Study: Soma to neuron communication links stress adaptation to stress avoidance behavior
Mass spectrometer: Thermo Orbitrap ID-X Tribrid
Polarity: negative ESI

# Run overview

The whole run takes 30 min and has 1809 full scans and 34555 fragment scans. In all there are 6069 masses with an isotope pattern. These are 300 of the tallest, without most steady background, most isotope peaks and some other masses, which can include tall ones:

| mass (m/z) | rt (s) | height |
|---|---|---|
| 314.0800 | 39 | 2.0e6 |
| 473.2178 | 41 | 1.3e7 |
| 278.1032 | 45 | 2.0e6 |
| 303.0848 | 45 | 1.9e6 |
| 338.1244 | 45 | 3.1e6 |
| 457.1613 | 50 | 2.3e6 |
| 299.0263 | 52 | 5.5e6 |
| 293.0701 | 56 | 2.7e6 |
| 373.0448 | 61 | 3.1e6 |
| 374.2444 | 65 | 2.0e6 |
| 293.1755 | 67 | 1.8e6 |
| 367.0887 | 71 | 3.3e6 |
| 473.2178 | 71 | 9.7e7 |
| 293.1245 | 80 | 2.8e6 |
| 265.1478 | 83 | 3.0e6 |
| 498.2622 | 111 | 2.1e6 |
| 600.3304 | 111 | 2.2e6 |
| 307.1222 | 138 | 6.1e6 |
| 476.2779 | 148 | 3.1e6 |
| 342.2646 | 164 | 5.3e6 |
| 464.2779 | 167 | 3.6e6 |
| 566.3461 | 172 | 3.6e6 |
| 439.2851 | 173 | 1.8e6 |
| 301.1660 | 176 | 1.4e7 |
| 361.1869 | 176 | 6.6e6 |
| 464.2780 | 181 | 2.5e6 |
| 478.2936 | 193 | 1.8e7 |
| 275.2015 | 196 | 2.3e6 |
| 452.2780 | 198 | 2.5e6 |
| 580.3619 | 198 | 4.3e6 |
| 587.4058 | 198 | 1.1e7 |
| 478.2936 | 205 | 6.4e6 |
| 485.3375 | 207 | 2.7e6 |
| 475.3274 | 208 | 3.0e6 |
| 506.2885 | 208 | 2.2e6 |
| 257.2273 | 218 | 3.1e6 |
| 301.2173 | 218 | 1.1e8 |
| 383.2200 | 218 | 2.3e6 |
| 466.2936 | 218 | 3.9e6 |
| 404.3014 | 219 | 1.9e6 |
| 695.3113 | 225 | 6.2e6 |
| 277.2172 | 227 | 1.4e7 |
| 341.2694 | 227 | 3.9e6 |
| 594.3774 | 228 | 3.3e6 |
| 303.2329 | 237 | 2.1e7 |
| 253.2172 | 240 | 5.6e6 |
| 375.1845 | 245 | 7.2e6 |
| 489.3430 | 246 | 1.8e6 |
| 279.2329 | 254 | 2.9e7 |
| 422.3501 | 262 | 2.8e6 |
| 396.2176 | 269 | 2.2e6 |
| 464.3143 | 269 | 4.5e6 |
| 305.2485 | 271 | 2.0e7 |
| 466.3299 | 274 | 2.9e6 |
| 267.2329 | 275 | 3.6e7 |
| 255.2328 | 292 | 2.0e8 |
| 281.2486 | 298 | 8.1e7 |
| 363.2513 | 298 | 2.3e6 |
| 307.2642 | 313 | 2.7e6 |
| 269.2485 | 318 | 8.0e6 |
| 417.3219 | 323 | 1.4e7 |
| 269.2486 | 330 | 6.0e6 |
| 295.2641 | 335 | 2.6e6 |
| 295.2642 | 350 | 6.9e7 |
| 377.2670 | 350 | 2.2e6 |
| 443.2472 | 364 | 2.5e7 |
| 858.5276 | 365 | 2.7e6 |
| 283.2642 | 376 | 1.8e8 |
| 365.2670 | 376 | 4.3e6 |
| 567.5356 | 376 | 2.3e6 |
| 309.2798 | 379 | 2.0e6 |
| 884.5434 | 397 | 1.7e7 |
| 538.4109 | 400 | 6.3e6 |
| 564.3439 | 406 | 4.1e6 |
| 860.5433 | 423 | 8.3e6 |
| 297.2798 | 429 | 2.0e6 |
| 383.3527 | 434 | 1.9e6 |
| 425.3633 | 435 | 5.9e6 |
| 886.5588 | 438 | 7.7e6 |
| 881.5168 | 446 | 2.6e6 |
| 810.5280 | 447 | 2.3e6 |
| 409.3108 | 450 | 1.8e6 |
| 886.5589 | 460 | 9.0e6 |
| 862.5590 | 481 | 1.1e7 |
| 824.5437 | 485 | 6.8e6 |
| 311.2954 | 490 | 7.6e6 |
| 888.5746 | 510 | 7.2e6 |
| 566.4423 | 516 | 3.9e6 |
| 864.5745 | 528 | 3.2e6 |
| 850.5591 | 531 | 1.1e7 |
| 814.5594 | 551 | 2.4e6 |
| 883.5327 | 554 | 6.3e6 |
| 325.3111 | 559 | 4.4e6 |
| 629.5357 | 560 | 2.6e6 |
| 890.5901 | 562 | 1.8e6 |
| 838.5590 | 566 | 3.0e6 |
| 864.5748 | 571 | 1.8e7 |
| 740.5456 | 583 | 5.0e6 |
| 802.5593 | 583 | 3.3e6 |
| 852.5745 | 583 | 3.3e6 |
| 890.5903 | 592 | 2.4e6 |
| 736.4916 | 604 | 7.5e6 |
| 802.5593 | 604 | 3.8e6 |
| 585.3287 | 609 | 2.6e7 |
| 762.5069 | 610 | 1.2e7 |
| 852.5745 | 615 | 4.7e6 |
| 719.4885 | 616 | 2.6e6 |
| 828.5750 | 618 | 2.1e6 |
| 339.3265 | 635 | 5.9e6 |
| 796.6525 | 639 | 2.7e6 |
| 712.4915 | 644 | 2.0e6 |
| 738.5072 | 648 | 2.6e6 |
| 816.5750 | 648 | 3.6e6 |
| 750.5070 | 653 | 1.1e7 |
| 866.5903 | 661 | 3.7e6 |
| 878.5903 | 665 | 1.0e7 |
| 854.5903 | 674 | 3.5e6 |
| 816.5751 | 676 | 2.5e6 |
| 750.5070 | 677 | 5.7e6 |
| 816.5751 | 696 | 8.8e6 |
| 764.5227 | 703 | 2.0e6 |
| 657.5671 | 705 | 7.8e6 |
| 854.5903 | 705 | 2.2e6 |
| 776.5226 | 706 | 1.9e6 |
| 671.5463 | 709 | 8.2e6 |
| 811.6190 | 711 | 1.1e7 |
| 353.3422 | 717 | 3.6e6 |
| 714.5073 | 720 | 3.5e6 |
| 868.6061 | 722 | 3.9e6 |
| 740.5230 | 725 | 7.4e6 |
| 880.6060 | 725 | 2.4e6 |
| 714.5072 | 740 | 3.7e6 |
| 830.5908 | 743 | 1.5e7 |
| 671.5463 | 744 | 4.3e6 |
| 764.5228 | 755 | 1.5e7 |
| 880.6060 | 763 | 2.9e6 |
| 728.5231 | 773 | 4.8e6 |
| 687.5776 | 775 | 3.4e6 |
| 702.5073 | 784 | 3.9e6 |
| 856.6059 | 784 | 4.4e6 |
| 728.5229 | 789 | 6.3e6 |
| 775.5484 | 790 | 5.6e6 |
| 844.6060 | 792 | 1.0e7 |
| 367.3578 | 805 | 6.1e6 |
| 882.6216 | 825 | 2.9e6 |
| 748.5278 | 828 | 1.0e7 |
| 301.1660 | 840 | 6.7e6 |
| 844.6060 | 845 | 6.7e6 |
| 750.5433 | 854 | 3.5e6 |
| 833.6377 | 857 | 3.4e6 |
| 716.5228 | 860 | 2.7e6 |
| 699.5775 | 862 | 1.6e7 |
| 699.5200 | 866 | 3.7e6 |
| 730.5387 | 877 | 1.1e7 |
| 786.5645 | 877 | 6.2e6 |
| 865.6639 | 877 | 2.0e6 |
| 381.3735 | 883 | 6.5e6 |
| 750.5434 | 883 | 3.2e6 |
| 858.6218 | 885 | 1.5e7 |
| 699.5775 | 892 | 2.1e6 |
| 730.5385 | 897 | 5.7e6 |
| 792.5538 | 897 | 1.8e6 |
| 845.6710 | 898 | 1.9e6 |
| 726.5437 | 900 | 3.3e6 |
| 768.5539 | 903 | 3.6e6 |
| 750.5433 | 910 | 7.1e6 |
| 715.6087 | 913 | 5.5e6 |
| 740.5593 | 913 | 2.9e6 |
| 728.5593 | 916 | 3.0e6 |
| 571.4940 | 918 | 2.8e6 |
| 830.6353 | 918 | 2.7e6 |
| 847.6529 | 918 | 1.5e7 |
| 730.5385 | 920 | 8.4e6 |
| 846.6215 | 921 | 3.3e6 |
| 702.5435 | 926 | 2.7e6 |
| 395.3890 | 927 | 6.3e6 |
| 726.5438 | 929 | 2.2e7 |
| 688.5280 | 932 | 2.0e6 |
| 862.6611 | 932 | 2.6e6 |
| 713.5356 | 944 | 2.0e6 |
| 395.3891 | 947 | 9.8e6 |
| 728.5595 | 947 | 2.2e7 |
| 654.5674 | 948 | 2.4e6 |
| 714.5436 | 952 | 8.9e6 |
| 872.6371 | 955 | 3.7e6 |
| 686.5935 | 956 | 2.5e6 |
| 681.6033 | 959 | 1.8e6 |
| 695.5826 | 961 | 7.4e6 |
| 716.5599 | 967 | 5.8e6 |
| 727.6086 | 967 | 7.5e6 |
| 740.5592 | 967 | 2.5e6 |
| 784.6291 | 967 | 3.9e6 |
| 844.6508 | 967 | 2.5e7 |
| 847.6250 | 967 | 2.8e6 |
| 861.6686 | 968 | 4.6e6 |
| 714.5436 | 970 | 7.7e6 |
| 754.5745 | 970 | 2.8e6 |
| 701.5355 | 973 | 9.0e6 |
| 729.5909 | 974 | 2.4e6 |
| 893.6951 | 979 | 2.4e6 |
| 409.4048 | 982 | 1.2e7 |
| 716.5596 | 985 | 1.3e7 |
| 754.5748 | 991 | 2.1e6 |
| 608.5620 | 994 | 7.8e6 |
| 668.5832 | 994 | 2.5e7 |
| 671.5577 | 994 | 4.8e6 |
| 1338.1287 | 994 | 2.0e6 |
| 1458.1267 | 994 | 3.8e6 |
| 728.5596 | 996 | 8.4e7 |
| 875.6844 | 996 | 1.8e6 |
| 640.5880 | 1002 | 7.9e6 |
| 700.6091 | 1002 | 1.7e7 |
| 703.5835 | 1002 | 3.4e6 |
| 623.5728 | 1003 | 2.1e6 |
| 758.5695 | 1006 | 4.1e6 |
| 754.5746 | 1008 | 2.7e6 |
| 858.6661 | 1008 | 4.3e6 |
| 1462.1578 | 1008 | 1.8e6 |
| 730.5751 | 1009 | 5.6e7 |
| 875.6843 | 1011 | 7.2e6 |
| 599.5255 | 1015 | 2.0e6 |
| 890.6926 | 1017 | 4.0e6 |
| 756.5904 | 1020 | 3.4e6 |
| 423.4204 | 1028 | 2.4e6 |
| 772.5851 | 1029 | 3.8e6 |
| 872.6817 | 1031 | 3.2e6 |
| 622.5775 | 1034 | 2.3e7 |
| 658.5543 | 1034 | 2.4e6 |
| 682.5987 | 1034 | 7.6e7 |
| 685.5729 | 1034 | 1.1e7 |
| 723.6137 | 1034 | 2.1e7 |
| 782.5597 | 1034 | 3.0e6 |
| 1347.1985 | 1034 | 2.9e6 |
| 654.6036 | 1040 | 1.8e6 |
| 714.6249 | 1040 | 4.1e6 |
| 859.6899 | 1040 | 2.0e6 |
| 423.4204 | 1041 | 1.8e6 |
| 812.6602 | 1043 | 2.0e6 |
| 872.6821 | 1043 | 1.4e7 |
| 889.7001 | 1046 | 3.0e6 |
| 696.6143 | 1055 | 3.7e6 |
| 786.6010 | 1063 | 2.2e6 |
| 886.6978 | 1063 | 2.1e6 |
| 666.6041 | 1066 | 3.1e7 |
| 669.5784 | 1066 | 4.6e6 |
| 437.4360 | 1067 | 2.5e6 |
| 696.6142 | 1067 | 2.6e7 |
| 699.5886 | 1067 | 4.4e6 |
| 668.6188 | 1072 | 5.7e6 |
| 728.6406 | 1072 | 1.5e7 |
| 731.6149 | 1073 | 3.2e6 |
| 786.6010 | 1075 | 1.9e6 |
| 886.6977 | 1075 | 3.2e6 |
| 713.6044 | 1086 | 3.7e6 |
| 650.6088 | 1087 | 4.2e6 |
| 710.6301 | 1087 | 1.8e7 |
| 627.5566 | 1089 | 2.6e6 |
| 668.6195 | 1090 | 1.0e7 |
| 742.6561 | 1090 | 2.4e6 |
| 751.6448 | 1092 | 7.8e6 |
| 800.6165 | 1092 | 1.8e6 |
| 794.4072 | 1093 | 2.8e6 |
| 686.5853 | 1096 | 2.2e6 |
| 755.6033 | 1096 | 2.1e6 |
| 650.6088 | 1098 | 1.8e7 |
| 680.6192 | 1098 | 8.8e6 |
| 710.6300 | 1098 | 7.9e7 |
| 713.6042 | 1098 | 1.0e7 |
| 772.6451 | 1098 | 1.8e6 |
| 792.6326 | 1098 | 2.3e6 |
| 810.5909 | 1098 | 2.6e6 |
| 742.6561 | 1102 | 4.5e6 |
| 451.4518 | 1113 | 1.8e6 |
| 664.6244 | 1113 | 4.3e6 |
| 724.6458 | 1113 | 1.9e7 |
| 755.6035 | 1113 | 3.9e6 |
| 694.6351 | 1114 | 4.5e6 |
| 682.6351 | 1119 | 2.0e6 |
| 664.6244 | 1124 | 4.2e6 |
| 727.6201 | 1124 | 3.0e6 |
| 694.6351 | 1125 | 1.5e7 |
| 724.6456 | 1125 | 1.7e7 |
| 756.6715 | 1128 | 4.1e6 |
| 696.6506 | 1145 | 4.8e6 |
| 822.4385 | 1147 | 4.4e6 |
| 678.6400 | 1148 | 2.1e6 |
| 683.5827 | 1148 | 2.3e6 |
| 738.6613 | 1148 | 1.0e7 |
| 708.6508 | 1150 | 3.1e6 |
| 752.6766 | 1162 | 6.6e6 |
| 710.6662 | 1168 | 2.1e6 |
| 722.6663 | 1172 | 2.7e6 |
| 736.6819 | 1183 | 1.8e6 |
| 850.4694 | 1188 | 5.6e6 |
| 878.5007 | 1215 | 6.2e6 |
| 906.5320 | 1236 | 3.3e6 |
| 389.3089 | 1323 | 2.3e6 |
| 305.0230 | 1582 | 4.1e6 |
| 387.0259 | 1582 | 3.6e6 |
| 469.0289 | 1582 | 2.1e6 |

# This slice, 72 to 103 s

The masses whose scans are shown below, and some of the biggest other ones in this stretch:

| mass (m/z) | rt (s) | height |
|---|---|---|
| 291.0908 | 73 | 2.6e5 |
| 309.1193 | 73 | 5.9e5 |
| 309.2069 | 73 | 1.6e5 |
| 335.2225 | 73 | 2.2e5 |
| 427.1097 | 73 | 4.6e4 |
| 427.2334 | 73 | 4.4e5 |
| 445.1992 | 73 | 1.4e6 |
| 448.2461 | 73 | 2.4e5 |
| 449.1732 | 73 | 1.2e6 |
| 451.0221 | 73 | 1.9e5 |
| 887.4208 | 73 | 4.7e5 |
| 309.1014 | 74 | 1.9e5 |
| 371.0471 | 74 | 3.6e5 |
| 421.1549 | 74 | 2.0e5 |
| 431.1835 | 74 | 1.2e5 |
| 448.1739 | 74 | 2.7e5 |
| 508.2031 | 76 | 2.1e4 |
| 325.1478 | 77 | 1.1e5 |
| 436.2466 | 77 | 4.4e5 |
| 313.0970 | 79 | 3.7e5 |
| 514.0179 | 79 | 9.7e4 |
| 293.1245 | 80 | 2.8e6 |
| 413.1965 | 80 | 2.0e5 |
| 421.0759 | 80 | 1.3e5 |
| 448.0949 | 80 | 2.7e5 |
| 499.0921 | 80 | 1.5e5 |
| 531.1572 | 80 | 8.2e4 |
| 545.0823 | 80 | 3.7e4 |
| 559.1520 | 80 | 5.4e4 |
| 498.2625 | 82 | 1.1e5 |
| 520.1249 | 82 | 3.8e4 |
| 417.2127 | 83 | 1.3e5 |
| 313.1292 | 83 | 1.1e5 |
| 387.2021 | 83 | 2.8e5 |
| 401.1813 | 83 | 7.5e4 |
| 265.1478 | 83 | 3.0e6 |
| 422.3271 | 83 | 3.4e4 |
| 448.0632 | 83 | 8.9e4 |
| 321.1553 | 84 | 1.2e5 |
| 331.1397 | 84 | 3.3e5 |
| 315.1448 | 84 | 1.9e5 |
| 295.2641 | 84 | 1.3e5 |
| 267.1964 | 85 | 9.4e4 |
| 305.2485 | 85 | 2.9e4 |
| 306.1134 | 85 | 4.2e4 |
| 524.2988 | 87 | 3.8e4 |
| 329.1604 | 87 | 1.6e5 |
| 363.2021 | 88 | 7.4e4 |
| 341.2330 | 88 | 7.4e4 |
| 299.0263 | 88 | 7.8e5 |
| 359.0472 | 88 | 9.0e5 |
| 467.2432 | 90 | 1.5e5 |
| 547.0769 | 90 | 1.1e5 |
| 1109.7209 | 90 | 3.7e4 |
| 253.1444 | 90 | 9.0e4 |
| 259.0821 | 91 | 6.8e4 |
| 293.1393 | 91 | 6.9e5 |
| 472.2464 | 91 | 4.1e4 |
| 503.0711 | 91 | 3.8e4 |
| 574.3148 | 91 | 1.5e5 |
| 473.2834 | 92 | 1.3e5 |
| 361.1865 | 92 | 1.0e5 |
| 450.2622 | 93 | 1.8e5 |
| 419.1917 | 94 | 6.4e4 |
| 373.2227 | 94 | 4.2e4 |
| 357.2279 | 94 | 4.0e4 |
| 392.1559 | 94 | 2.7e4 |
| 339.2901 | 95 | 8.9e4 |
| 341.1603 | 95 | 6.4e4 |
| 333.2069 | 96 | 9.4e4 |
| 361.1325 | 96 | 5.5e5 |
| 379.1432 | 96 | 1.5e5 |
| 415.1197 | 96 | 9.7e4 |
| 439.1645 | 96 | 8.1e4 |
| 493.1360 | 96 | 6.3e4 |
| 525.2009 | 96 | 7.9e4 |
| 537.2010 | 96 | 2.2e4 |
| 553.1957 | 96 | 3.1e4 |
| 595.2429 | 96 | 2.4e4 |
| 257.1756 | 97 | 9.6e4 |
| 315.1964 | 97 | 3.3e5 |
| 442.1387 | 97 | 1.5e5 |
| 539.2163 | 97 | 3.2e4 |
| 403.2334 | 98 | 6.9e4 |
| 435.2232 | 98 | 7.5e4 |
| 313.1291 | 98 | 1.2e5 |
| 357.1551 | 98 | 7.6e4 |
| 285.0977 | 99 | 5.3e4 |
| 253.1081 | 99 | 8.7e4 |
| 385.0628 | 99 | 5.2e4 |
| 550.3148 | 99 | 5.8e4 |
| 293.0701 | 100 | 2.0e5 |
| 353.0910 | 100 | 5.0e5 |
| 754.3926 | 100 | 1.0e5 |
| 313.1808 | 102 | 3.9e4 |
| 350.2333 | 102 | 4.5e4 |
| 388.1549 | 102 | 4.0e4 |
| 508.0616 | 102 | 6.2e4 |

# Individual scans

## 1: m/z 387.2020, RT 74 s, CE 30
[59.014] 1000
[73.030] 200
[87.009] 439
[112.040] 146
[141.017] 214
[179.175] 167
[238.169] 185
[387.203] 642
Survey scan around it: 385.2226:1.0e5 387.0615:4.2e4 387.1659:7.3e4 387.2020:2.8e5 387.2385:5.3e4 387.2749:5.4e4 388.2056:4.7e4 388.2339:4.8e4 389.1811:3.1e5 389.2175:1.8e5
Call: Composition C19H31O8-; not identified further. Estimated probability 0.99.
Peak assignments: 387.203 = C19H31O8- precursor | 87.009 = C3H3O3- | 73.030 = C3H5O2- | 59.014 = C2H3O2-

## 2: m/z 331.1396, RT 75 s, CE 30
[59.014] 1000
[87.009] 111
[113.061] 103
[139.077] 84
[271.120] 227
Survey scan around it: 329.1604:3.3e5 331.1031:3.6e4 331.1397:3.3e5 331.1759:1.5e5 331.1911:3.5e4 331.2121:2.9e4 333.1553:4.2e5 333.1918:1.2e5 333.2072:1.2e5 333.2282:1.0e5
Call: Composition C15H23O8-; not identified further. Estimated probability 0.99.
Peak assignments: 271.120 = C13H19O6- (loss of C2H4O2) | 139.077 = C8H11O2- | 113.061 = C6H9O2- | 87.009 = C3H3O3- | 59.014 = C2H3O2-

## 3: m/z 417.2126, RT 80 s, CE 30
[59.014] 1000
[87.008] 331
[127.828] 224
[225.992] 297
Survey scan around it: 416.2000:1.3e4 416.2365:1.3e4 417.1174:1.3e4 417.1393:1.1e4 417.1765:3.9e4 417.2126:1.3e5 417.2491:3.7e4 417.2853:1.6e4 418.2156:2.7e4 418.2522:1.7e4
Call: Ion formula probably C20H33O9-. Estimated probability 0.72.
Peak assignments: 87.008 = C3H3O3- | 59.014 = C2H3O2-

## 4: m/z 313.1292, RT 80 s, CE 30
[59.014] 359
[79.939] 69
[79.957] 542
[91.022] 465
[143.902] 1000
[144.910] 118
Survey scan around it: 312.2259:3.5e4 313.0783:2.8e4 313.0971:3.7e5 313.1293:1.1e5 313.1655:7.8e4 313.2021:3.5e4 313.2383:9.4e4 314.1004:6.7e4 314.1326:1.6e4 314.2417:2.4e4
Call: Ion formula probably C15H21O7-. A better scan would help confirm this. Some main peaks are unassigned, so the spectrum may be mixed. The spectrum may be mixed.

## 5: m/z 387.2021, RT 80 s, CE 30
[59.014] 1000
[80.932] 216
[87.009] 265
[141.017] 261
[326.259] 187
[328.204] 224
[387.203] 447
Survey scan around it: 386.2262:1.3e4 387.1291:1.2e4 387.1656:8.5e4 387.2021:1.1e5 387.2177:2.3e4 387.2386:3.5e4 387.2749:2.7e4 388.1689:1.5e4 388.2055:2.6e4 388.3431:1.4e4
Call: Ion formula probably C19H31O8-. A better scan would help confirm this. Estimated probability 0.86. The spectrum may be mixed.
Peak assignments: 387.203 = C19H31O8- precursor | 87.009 = C3H3O3- | 59.014 = C2H3O2-

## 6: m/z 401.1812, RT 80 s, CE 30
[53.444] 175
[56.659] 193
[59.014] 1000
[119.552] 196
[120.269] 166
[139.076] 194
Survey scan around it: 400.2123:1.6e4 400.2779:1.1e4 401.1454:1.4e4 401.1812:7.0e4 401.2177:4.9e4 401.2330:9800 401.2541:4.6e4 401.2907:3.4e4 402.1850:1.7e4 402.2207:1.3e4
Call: Composition C19H29O9-; not identified further. A better scan would help confirm this. Estimated probability 0.94. The spectrum may be mixed.
Peak assignments: 139.076 = C8H11O2- | 59.014 = C2H3O2-

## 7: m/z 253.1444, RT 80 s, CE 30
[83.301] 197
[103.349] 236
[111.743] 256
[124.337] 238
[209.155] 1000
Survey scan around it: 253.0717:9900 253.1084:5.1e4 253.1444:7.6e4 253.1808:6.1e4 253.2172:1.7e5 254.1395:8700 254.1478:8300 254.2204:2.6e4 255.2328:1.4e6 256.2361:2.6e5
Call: Likely formula C14H22O4 ([M-H]-, ion C14H21O4-). A better scan would help confirm this. Estimated probability 0.72. The spectrum may be mixed.
Chance of each structure for C14H22O4 [M-H]-: C=C1C(=O)OC(CCCCCCCC)C1C(=O)O, p=23% | 4-methyl-2-octyl-5-oxo-2H-furan-3-carboxylic acid, CCCCCCCCC1OC(=O)C(C)=C1C(=O)O, p=3% | none of these, p=74%
Peak assignments: 209.155 = C13H21O2- (loss of CO2)

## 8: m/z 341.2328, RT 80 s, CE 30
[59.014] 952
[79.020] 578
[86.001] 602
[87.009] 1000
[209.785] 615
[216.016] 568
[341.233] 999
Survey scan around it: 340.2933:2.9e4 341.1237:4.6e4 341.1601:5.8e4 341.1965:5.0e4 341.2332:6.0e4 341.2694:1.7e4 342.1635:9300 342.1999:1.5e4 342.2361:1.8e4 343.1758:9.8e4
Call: Ion formula probably C19H33O5-. Estimated probability 0.63. The spectrum may be mixed.
Peak assignments: 341.233 = C19H33O5- precursor | 87.009 = C3H3O3- | 59.014 = C2H3O2-

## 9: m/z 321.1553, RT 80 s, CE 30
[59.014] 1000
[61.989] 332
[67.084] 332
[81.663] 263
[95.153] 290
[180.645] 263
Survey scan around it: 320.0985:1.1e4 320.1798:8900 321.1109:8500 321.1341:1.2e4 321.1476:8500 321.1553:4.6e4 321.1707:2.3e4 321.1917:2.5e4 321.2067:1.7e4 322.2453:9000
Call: Ion formula probably C14H25O8-. Some main peaks are unassigned, so the spectrum may be mixed. The spectrum may be mixed.

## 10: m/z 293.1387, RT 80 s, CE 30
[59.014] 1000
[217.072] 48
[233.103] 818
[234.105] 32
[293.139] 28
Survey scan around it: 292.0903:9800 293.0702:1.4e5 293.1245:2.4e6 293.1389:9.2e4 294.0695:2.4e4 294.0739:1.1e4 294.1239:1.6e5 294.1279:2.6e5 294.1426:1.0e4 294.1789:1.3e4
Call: Ion formula probably C16H21O5-. Estimated probability 0.54. The spectrum may be mixed.
Peak assignments: 293.139 = C16H21O5- precursor | 59.014 = C2H3O2-

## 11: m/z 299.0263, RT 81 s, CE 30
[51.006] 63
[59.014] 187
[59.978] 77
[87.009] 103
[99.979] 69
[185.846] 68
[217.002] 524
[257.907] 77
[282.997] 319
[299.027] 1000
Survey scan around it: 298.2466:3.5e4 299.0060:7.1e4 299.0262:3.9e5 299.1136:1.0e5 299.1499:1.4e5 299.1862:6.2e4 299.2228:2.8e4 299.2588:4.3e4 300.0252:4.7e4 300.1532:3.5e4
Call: Unassigned. The spectrum may be mixed.

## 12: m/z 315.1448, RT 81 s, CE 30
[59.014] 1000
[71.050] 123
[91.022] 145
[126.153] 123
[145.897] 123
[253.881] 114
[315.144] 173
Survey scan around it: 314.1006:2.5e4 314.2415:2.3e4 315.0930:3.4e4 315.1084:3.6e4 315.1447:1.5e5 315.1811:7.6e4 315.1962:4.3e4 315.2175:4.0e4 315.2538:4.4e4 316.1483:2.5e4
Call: Ion formula probably C15H23O7-. A better scan would help confirm this. Estimated probability 0.84. The spectrum may be mixed.
Peak assignments: 315.144 = C15H23O7- precursor | 71.050 = C4H7O- | 59.014 = C2H3O2-

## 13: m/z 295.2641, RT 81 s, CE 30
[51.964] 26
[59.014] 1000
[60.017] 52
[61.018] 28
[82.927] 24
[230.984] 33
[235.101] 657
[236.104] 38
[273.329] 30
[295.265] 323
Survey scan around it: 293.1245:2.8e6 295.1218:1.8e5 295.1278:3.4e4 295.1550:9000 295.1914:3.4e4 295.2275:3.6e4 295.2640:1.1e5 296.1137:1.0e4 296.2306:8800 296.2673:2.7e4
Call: Ion formula probably C19H35O2-. A better scan would help confirm this. Estimated probability 0.78. The spectrum may be mixed.
Peak assignments: 295.265 = C19H35O2- precursor | 59.014 = C2H3O2-

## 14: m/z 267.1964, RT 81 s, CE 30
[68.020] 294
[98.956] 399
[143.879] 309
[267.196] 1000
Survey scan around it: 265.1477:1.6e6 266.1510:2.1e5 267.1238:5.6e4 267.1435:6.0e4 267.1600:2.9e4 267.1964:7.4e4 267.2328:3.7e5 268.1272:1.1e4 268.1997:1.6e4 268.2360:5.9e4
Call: Ion formula probably C16H27O3-. This ion alone may not settle the call. The spectrum may be mixed.

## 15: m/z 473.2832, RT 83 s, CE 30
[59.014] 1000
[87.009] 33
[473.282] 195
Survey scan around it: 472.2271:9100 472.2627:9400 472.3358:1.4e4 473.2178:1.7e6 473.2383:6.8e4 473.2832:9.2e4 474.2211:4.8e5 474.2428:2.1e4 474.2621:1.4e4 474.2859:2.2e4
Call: Formula candidates: C27H41N2O3S-, score 0.17. The spectrum may be mixed.

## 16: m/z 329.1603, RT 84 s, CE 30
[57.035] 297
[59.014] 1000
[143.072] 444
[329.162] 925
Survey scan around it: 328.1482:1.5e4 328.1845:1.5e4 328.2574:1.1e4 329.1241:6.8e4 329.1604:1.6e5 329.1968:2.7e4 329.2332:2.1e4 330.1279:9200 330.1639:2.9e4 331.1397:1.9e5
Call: Composition C16H25O7-; not identified further. A better scan would help confirm this. Estimated probability 0.92.
Peak assignments: 329.162 = C16H25O7- precursor | 143.072 = C7H11O3- | 59.014 = C2H3O2- | 57.035 = C3H5O-

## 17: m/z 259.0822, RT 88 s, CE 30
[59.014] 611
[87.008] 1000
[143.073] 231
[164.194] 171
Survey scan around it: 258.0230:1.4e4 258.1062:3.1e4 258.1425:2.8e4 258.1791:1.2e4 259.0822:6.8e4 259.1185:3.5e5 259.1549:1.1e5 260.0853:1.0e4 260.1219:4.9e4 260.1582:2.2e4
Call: Composition C11H15O7-; not identified further. Estimated probability 0.99.
Peak assignments: 87.008 = C3H3O3- | 59.014 = C2H3O2-

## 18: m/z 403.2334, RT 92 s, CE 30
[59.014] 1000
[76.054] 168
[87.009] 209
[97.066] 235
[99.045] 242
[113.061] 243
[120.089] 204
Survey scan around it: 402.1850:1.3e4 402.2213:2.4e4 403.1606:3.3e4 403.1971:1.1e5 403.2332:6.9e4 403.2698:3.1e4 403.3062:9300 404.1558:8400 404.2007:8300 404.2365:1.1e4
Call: Composition C20H35O8-; not identified further. Estimated probability 0.98.
Peak assignments: 113.061 = C6H9O2- | 99.045 = C5H7O2- | 97.066 = C6H9O- | 87.009 = C3H3O3- | 59.014 = C2H3O2-

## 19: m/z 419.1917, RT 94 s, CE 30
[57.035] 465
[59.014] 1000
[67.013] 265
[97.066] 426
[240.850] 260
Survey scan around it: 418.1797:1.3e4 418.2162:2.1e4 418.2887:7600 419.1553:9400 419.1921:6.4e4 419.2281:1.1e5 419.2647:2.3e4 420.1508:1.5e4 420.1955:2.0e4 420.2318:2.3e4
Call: Composition C19H31O10-; not identified further. Estimated probability 0.90.
Peak assignments: 97.066 = C6H9O- | 59.014 = C2H3O2- | 57.035 = C3H5O-

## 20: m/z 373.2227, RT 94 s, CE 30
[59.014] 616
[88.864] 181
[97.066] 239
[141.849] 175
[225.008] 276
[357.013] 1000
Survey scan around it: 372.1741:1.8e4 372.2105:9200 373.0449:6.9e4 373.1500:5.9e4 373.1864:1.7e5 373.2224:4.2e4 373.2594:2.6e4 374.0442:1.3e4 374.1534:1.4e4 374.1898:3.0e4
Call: Ion formula probably C19H33O7-. This ion alone may not settle the call. Some main peaks are unassigned, so the spectrum may be mixed. The spectrum may be mixed.

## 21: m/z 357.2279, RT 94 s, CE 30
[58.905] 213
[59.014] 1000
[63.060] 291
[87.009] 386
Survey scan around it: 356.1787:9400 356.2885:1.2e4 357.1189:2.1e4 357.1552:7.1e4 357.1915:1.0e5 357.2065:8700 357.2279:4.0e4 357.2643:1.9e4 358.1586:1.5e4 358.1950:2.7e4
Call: Composition C19H33O6-; not identified further. Estimated probability 0.94.
Peak assignments: 87.009 = C3H3O3- | 59.014 = C2H3O2-

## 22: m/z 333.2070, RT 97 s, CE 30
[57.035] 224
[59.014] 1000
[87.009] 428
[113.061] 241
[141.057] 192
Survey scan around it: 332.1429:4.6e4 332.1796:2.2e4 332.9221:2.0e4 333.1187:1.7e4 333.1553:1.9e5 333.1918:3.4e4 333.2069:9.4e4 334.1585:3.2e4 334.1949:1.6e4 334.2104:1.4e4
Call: Composition C20H29O4-; not identified further. Estimated probability 0.99.
Peak assignments: 113.061 = C6H9O2- | 87.009 = C3H3O3- | 59.014 = C2H3O2- | 57.035 = C3H5O-

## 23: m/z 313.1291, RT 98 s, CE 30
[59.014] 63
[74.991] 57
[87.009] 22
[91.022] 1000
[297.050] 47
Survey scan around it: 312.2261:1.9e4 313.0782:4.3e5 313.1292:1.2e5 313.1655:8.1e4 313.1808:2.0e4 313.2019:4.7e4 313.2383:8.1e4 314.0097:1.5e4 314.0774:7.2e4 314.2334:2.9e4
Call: Ion formula probably C15H21O7-. A better scan would help confirm this. Some main peaks are unassigned, so the spectrum may be mixed. The spectrum may be mixed.

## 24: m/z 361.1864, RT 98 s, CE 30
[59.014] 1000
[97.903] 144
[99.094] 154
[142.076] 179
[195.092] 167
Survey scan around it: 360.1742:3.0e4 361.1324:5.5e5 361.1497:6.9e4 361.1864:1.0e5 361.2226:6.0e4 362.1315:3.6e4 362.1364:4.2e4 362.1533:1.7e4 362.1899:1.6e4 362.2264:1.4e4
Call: Composition C17H29O8-; not identified further. Estimated probability 0.90.
Peak assignments: 59.014 = C2H3O2-

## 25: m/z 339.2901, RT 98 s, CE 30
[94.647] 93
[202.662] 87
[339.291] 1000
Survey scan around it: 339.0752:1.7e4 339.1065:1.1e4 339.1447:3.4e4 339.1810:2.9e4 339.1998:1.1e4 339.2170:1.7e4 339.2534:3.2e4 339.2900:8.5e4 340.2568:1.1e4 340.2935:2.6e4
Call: Ion formula probably C21H39O3-. A better scan would help confirm this. The spectrum may be mixed.

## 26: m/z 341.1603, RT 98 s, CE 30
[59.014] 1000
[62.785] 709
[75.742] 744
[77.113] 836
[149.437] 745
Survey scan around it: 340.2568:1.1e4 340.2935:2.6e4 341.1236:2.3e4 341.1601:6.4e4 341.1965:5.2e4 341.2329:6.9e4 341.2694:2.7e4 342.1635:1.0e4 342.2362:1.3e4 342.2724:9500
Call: Composition C17H25O7-; not identified further. A better scan would help confirm this. Some main peaks are unassigned, so the spectrum may be mixed. The spectrum may be mixed.

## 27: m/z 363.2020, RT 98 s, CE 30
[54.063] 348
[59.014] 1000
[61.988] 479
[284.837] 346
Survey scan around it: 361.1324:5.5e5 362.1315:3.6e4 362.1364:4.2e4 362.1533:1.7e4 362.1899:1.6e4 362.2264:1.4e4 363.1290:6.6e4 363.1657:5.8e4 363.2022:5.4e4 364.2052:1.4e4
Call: Ion formula probably C17H31O8-. The spectrum may be mixed.

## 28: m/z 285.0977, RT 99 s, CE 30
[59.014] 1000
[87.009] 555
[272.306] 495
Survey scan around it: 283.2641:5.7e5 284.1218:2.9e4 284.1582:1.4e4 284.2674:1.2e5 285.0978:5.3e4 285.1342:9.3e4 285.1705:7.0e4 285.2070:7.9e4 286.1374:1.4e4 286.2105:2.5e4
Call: Likely formula C13H18O7 ([M-H]-, ion C13H17O7-). Estimated probability 0.74. The spectrum may be mixed.
Peak assignments: 87.009 = C3H3O3- | 59.014 = C2H3O2-

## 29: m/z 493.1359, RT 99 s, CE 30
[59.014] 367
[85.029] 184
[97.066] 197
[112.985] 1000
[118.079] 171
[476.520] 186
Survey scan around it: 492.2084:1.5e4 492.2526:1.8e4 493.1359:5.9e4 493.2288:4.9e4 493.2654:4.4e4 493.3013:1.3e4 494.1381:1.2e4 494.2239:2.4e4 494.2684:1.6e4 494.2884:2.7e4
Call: No annotation. The spectrum may be mixed.

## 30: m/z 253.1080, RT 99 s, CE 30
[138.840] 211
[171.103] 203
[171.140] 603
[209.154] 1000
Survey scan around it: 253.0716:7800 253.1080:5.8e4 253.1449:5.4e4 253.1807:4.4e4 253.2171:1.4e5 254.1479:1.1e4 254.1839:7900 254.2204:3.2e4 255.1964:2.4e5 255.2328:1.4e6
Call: Ion formula probably C13H17O5-. This ion alone may not settle the call. The spectrum may be mixed.

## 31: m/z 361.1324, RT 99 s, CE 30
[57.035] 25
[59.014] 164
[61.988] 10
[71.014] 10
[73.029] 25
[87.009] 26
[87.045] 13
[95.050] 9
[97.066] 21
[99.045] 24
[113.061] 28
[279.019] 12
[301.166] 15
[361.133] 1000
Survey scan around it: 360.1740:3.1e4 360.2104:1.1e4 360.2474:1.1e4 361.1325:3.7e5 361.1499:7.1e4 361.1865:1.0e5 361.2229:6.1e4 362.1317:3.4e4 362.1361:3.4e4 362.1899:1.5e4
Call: Formula candidates: C16H25O7S-, score 0.89. Top candidate: [M-H]- of C16H26O7S. If C16H25O7S-: fragment formulas: 301.166 C15H25O6-, 113.061 C6H9O2-, 99.045 C5H7O2-, 97.066 C6H9O-, 95.050 C6H7O-, 87.045 C4H7O2-, 87.009 C3H3O3-, 73.029 C3H5O2-, 71.014 C3H3O2-, 59.014 C2H3O2-, 57.035 C3H5O-.

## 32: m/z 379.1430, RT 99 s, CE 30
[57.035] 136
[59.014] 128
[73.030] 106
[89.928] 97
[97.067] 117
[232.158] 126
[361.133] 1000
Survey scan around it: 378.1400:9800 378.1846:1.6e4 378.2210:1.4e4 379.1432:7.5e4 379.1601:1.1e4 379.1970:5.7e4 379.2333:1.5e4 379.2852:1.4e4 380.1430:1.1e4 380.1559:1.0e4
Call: Losses from the precursor: H2O to 361.133. The spectrum may be mixed.

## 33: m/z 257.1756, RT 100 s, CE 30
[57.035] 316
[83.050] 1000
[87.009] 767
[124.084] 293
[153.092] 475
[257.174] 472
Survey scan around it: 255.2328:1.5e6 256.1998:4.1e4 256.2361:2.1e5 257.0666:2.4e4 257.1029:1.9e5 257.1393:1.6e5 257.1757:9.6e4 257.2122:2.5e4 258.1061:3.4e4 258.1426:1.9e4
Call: Composition C14H25O4-; not identified further. Estimated probability 0.99.
Peak assignments: 257.174 = C14H25O4- precursor | 153.092 = C9H13O2- | 87.009 = C3H3O3- | 83.050 = C5H7O- | 57.035 = C3H5O-

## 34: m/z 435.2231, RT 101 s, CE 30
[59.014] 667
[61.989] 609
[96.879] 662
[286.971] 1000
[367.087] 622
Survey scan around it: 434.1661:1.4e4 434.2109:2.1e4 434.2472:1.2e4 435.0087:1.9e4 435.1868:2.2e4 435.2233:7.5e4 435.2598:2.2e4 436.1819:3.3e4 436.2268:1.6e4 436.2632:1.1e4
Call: Ion formula probably C20H35O10-. A better scan would help confirm this. Some main peaks are unassigned, so the spectrum may be mixed. The spectrum may be mixed.

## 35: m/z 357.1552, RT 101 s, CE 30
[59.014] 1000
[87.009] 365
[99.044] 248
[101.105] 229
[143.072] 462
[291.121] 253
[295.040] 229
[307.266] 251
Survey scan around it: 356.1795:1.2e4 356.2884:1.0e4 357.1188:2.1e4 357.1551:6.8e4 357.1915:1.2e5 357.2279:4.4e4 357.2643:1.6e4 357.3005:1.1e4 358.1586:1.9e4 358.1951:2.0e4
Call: Composition C17H25O8-; not identified further. Estimated probability 0.96.
Peak assignments: 143.072 = C7H11O3- | 99.044 = C5H7O2- | 87.009 = C3H3O3- | 59.014 = C2H3O2-

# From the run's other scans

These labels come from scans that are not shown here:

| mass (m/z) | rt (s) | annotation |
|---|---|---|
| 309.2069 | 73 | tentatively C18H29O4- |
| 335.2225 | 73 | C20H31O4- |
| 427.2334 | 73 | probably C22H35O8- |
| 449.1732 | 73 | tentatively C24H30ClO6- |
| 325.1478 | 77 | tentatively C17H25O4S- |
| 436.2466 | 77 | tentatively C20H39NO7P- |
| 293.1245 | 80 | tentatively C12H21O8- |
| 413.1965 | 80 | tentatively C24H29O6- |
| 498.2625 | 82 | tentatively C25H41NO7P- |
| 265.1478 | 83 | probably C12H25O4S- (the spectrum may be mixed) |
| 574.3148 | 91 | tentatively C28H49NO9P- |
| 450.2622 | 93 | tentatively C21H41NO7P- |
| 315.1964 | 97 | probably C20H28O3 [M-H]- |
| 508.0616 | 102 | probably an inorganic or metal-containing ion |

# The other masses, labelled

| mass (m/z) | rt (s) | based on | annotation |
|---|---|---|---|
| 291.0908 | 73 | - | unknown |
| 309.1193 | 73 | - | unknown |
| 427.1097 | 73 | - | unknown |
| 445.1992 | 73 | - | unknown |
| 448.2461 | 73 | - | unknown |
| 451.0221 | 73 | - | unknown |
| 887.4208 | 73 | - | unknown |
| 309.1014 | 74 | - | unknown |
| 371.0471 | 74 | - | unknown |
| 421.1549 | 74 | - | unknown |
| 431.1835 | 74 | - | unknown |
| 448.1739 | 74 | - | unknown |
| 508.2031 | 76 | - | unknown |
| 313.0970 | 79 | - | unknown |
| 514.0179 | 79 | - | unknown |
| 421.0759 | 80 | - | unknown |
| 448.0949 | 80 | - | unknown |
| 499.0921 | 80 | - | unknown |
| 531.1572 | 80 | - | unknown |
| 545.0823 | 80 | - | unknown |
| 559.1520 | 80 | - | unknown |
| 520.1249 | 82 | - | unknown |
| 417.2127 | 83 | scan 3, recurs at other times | tentatively C20H33O9- (perhaps background, or a peak's tail) |
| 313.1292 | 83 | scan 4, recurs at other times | tentatively C15H21O7- (the spectrum may be mixed) (perhaps background, or a peak's tail) |
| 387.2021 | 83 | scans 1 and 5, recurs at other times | C19H31O8- (perhaps background, or a peak's tail) |
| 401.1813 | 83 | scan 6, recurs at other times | probably C19H29O9- (the spectrum may be mixed) (perhaps background, or a peak's tail) |
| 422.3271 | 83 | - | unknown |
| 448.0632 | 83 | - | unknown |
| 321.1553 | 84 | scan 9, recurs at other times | tentatively C14H25O8- (the spectrum may be mixed) (perhaps background, or a peak's tail) |
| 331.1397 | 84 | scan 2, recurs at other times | C15H23O8- (perhaps background, or a peak's tail) |
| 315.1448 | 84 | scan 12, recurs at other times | tentatively C15H23O7- (the spectrum may be mixed) (perhaps background, or a peak's tail) |
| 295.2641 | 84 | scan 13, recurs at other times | tentatively C19H35O2- (the spectrum may be mixed) (perhaps background, or a peak's tail) |
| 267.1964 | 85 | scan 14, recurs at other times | tentatively C16H27O3- (the spectrum may be mixed) (perhaps background, or a peak's tail) |
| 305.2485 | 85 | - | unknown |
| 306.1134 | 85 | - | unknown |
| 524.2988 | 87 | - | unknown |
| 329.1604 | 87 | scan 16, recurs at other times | probably C16H25O7- (perhaps background, or a peak's tail) |
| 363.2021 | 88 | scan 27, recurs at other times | tentatively C17H31O8- (the spectrum may be mixed) (perhaps background, or a peak's tail) |
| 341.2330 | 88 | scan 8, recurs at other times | tentatively C19H33O5- (the spectrum may be mixed) (perhaps background, or a peak's tail) |
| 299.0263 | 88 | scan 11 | unknown |
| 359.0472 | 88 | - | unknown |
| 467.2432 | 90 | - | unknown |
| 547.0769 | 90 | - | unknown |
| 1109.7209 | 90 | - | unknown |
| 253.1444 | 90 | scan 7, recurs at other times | probably C14H22O4 [M-H]- (the spectrum may be mixed) (perhaps background, or a peak's tail) |
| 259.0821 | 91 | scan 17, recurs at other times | C11H15O7- (perhaps background, or a peak's tail) |
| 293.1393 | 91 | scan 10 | tentatively C16H21O5- (the spectrum may be mixed) |
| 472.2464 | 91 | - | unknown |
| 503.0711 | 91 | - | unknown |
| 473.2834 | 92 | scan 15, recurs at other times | unknown (perhaps background, or a peak's tail) |
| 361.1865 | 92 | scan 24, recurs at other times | C17H29O8- (perhaps background, or a peak's tail) |
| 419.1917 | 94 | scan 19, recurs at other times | C19H31O10- (perhaps background, or a peak's tail) |
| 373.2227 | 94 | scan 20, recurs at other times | tentatively C19H33O7- (the spectrum may be mixed) (perhaps background, or a peak's tail) |
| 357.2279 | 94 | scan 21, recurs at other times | C19H33O6- (perhaps background, or a peak's tail) |
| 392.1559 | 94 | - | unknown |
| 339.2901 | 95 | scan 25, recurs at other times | tentatively C21H39O3- (the spectrum may be mixed) (perhaps background, or a peak's tail) |
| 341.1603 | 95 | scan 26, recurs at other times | probably C17H25O7- (the spectrum may be mixed) (perhaps background, or a peak's tail) |
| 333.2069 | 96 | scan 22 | C20H29O4- |
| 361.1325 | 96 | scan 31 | unknown |
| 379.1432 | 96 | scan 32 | unknown |
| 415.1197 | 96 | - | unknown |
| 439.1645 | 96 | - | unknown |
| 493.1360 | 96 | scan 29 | unknown |
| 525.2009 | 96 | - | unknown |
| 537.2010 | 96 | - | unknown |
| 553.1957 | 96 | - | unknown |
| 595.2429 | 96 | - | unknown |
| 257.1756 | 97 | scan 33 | C14H25O4- |
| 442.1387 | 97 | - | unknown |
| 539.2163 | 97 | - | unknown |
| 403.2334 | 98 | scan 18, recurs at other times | C20H35O8- (perhaps background, or a peak's tail) |
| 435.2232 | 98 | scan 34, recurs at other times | tentatively C20H35O10- (the spectrum may be mixed) (perhaps background, or a peak's tail) |
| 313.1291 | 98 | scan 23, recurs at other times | tentatively C15H21O7- (the spectrum may be mixed) (perhaps background, or a peak's tail) |
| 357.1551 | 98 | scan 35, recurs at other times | C17H25O8- (perhaps background, or a peak's tail) |
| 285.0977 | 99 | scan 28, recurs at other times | probably C13H18O7 [M-H]- (the spectrum may be mixed) (perhaps background, or a peak's tail) |
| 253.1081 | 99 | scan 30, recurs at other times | tentatively C13H17O5- (the spectrum may be mixed) (perhaps background, or a peak's tail) |
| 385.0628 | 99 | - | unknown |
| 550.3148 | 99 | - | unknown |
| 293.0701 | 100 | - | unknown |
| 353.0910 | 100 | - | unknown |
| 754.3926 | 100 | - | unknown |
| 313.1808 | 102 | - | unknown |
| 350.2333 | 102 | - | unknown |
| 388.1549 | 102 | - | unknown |